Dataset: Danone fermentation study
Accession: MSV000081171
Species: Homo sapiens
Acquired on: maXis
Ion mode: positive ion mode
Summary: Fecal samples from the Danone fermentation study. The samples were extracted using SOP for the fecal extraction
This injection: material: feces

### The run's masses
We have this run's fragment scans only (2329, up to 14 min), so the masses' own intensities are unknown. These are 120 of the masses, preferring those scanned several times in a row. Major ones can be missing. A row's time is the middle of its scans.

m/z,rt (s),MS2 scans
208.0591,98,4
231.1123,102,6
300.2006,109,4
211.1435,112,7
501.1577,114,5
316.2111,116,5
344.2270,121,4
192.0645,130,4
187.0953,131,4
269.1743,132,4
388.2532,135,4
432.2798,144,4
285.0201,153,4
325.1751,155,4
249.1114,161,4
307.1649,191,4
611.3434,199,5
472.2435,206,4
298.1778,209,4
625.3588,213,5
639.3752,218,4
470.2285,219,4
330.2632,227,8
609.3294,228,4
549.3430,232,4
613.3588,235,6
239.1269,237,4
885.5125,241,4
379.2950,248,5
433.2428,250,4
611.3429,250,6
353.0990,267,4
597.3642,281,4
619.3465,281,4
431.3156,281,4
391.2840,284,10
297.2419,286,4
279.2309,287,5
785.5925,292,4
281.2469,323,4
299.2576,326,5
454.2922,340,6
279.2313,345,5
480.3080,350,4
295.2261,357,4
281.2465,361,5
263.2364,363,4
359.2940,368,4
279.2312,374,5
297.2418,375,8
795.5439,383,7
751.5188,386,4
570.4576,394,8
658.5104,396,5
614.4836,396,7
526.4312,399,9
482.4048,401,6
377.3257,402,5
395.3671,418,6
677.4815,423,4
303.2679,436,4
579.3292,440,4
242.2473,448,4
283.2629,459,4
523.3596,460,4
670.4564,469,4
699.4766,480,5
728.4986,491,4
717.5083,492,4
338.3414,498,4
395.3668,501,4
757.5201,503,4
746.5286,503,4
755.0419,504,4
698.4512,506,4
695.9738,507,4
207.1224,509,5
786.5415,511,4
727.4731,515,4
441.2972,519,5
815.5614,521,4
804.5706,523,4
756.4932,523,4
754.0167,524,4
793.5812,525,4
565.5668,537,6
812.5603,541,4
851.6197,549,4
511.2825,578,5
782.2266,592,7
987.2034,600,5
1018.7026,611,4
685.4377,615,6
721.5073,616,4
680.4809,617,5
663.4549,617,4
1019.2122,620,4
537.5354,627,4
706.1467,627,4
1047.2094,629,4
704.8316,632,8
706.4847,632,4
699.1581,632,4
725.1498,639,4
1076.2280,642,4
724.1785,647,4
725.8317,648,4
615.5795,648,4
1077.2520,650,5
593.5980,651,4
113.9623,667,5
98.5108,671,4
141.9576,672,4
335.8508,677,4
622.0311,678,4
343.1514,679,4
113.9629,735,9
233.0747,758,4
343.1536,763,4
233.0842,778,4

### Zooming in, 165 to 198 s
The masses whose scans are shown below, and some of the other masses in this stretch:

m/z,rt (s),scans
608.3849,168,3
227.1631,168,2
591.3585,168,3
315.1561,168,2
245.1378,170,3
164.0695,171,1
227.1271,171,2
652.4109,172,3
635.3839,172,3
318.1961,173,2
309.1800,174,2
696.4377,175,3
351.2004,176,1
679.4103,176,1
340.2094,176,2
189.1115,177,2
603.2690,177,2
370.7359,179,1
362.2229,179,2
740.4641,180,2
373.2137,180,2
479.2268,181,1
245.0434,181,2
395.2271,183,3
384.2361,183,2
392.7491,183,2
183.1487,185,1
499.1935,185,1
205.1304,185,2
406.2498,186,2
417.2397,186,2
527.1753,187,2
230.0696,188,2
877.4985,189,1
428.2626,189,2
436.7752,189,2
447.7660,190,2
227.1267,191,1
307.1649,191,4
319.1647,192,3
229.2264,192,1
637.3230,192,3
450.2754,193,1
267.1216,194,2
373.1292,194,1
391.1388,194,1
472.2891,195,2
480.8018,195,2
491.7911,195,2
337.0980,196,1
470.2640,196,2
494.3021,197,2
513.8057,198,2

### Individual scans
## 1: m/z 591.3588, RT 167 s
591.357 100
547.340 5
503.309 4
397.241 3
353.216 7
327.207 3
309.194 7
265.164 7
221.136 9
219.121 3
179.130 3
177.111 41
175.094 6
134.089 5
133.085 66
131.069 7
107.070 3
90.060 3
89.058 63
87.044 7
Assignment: HO-PEG13-OH, OCCOCCOCCOCCOCCOCCOCCOCCOCCOCCOCCOCCOCCO; C26H54O14, [M+H]+. No standard was run. Likely class: Organooxygen compounds.
Candidates for C26H54O14 [M+H]+, with the chance of each: HO-PEG13-OH, OCCOCCOCCOCCOCCOCCOCCOCCOCCOCCOCCOCCOCCO, p=0.92 | other, p=0.08

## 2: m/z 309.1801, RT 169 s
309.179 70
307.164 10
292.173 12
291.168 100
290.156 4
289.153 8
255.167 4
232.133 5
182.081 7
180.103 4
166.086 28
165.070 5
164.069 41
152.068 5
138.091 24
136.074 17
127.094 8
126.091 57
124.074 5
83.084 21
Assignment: Peaks explained: 291.168 C16H23N2O3+, 164.069 C9H10NO2+, 126.091 C7H12NO+. The ion is C16H25N2O4+.

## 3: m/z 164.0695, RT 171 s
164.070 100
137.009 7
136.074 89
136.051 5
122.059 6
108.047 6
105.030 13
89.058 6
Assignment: Fragment formulas: 136.074 C8H10NO+, 122.059 C7H8NO+. The ion is C9H10NO2+.
Candidates for C9H11NO3 [M+H-H2O]+, with the chance of each: 4-(2-methylidene-5-oxopyrrol-1-yl)butanoic acid, C=C1C=CC(=O)N1CCCC(=O)O, p=0.18 | 4-(2-Formyl-1H-pyrrol-1-yl)butanoic acid, O=Cc1cccn1CCCC(=O)O, p=0.04 | other, p=0.78

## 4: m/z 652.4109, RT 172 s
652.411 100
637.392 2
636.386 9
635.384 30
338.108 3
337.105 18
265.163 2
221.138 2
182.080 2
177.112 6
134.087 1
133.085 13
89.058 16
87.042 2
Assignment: C32H59N3NaO9+ fits the precursor's mass; [M+Na]+ of C32H59N3O9. Structure not assigned.

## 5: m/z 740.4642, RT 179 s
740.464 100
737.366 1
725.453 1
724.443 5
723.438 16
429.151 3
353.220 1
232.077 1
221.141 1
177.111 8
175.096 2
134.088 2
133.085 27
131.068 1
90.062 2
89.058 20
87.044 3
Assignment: Ion C36H67N3NaO11+; neutral C36H67N3O11, RDBE 5; structure open.

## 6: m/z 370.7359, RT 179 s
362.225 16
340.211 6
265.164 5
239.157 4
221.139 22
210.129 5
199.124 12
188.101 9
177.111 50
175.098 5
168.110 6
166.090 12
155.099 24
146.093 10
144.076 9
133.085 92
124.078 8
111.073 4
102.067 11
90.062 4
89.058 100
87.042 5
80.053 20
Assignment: Small ions: 144.076 C5H10N3O2+, 133.085 C6H13O3+, 89.058 C4H9O2+. No formula scored well. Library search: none.

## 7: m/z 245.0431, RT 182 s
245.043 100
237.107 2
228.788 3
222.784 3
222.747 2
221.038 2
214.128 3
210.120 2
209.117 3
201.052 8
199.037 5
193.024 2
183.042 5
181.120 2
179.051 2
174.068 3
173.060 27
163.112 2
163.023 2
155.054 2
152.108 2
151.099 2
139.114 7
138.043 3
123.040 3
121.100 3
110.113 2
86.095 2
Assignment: Losses from the precursor: CO2 to 201.052, CH2O2 to 199.037. Tentative composition C13H9O5+. A better scan would help confirm this.

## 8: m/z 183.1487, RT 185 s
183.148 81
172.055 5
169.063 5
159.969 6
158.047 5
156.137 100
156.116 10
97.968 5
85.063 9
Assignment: Losses from the precursor: HCN to 156.137. Likely formula C10H18N2O ([M+H]+, ion C10H19N2O+). A better scan would help confirm this.

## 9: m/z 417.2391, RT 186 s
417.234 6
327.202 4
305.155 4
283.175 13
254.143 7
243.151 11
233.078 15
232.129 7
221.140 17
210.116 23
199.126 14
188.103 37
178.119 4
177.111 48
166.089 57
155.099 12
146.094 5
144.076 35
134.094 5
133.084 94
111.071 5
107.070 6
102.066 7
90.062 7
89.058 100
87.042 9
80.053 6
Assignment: Small ions: 144.076 C5H10N3O2+, 107.070 C4H11O3+. No formula scored well. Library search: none.

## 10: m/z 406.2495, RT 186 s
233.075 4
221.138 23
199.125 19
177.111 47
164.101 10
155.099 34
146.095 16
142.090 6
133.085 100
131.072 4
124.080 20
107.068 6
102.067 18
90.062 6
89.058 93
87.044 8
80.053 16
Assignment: Small ions: 146.095 C10H12N+, 133.085 C6H13O3+, 87.044 C4H7O2+. No formula scored well. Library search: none.

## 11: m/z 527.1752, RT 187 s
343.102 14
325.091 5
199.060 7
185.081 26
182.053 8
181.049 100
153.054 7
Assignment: Tentative composition C24H31O13+. This spectrum alone may not be enough to confirm it.

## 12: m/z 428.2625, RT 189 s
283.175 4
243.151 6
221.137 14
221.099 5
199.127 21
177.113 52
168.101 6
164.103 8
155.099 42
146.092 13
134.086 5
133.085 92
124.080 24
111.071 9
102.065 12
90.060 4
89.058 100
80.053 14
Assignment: Tentative composition C22H38NO7+. A better scan would help confirm this.

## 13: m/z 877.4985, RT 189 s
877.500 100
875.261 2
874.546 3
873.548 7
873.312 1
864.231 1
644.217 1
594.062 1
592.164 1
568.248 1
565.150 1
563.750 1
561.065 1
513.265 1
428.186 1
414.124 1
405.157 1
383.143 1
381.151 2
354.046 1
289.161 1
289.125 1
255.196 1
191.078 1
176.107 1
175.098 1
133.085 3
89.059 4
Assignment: Small ions: 133.085 C6H13O3+, 89.059 C4H9O2+. No formula scored well. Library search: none.

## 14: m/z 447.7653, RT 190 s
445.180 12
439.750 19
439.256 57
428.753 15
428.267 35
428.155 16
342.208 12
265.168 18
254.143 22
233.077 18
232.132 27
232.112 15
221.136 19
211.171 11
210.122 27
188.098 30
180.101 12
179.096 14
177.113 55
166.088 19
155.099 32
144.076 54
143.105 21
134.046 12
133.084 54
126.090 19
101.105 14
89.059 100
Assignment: Small ions: 126.090 C7H12NO+, 89.059 C4H9O2+. No formula scored well. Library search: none.

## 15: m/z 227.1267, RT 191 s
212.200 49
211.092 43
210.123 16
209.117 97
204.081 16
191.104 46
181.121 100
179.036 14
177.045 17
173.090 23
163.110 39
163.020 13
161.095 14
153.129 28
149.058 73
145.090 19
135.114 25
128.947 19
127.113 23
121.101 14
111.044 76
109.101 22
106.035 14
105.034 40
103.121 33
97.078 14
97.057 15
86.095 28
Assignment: Losses from the precursor: 2 H2O to 191.104, CH2O2 to 181.121, CH2O2 + H2O to 163.110. Small ions: 121.101 C9H13+. No formula scored well. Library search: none.

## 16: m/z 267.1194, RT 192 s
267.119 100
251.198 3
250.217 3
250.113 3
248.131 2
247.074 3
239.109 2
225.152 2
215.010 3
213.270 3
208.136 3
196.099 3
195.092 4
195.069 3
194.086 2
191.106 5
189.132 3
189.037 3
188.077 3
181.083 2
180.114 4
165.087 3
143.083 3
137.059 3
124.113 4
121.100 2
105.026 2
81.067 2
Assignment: Tentative composition C12H20NaO5+. A better scan would help confirm this.

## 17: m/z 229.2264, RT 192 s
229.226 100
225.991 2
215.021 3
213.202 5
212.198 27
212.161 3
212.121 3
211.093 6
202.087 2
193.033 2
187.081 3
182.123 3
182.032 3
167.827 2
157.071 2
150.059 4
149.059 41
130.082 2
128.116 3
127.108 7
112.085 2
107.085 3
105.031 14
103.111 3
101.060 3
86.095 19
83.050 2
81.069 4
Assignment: Losses from the precursor: NH3 to 212.198. Small ions: 103.111 C6H15O+. No formula scored well. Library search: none.

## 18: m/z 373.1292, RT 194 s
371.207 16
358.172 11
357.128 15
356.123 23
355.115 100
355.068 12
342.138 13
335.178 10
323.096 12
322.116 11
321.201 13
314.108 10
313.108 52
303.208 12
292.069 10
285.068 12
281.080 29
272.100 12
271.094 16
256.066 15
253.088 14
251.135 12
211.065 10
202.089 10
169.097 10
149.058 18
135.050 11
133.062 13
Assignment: Tentative composition C20H21O7+. A better scan would help confirm this.

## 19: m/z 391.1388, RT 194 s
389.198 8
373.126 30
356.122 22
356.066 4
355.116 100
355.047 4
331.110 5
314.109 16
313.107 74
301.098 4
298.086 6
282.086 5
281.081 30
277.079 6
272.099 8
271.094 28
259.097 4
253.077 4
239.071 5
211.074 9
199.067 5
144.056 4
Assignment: Losses from the precursor: H2O to 373.126, 2 H2O to 355.116. Tentative composition C20H23O8+. A better scan would help confirm this.

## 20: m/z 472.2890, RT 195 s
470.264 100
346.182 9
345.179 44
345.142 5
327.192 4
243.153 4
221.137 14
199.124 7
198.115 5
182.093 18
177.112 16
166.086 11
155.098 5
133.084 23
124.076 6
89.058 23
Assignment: Tentative composition C24H42NO8+. A better scan would help confirm this. Much of the strong signal is not assigned to this ion.

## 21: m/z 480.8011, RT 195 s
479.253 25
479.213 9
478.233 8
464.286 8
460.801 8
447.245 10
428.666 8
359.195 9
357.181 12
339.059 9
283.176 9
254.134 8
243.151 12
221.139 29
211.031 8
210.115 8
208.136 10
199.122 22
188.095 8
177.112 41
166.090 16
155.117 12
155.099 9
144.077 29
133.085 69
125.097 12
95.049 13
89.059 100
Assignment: Small ions: 155.117 C8H15N2O+, 133.085 C6H13O3+, 89.059 C4H9O2+. No formula scored well. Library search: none.

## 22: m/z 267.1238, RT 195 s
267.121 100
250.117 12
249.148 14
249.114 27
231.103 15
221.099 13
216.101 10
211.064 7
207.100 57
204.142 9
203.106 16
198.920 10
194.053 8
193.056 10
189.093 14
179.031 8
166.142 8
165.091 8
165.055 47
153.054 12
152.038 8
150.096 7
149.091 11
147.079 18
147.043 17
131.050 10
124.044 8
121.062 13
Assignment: Losses from the precursor: CH2O2 + H2O to 203.106. Small ions: 153.054 C8H9O3+. No formula scored well. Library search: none.

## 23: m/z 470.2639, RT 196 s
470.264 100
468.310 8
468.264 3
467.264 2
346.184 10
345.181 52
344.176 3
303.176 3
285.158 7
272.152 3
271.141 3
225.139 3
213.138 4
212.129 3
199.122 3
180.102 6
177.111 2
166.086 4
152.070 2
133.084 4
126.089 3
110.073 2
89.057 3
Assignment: Tentative composition C26H36N3O5+. May be an in-source fragment.

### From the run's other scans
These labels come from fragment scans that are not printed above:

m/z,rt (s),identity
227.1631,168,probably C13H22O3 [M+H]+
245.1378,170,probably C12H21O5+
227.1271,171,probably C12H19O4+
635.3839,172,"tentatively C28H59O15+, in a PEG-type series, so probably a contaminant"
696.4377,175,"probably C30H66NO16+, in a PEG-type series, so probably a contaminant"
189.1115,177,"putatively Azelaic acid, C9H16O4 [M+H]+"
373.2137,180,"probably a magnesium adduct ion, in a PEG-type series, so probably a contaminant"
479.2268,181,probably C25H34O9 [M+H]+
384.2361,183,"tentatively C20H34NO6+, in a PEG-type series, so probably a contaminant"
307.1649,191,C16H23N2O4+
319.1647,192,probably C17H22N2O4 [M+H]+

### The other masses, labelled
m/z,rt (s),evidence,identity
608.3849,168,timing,"probably [M+NH4]+ of the molecule that gives 591.3585 (HO-PEG13-OH), usually a lab contaminant"
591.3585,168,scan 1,"HO-PEG13-OH, C26H54O14 [M+H]+, usually a lab contaminant"
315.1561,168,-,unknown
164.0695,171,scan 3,C9H10NO2+
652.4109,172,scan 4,probably C32H59N3O9 [M+Na]+
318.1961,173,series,"probably a PEG-type polymer or detergent, in a series 44.026 Da apart in neutral mass"
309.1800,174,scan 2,C16H25N2O4+
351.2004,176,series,"probably a PEG-type polymer or detergent, in a series 44.026 Da apart in neutral mass"
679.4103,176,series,"probably a PEG-type polymer or detergent, in a series 44.026 Da apart in neutral mass"
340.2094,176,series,"probably a PEG-type polymer or detergent, in a series 44.026 Da apart in neutral mass"
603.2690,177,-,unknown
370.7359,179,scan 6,unknown
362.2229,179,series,"probably a PEG-type polymer or detergent, in a series 44.026 Da apart in neutral mass"
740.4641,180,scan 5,C36H67N3NaO11+
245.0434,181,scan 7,tentatively C13H9O5+
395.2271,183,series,"probably a PEG-type polymer or detergent, in a series 44.026 Da apart in neutral mass"
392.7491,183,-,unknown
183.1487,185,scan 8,probably C10H18N2O [M+H]+
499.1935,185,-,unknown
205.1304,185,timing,probably [M+Na]+ of the molecule that gives 183.1487 (C10H18N2O)
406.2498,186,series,"probably a PEG-type polymer or detergent, in a series 44.026 Da apart in neutral mass"
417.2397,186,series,"probably a PEG-type polymer or detergent, in a series 44.026 Da apart in neutral mass"
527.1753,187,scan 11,tentatively C24H31O13+
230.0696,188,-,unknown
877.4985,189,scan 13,unknown
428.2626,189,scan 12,"tentatively C22H38NO7+, in a PEG-type series, so probably a contaminant"
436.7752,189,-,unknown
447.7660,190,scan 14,unknown
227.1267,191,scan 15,unknown
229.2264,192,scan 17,unknown
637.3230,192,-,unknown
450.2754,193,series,"probably a PEG-type polymer or detergent, in a series 44.026 Da apart in neutral mass"
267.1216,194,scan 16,tentatively C12H20NaO5+
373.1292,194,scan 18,tentatively C20H21O7+
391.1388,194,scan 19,tentatively C20H23O8+
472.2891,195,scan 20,"tentatively C24H42NO8+ (the spectrum may be mixed), in a PEG-type series, so probably a contaminant"
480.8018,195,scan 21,unknown
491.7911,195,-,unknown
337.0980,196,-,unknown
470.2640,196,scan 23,tentatively C26H36N3O5+
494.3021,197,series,"probably a PEG-type polymer or detergent, in a series 44.026 Da apart in neutral mass"
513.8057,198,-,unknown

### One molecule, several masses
- At 168 s, 2 masses probably come from one molecule, HO-PEG13-OH (C26H54O14), usually a lab contaminant: 591.3585 [M+H]+ and 608.3849 [M+NH4]+.
- At 185 s, 2 masses probably come from one molecule, C10H18N2O: 183.1487 [M+H]+ and 205.1304 [M+Na]+.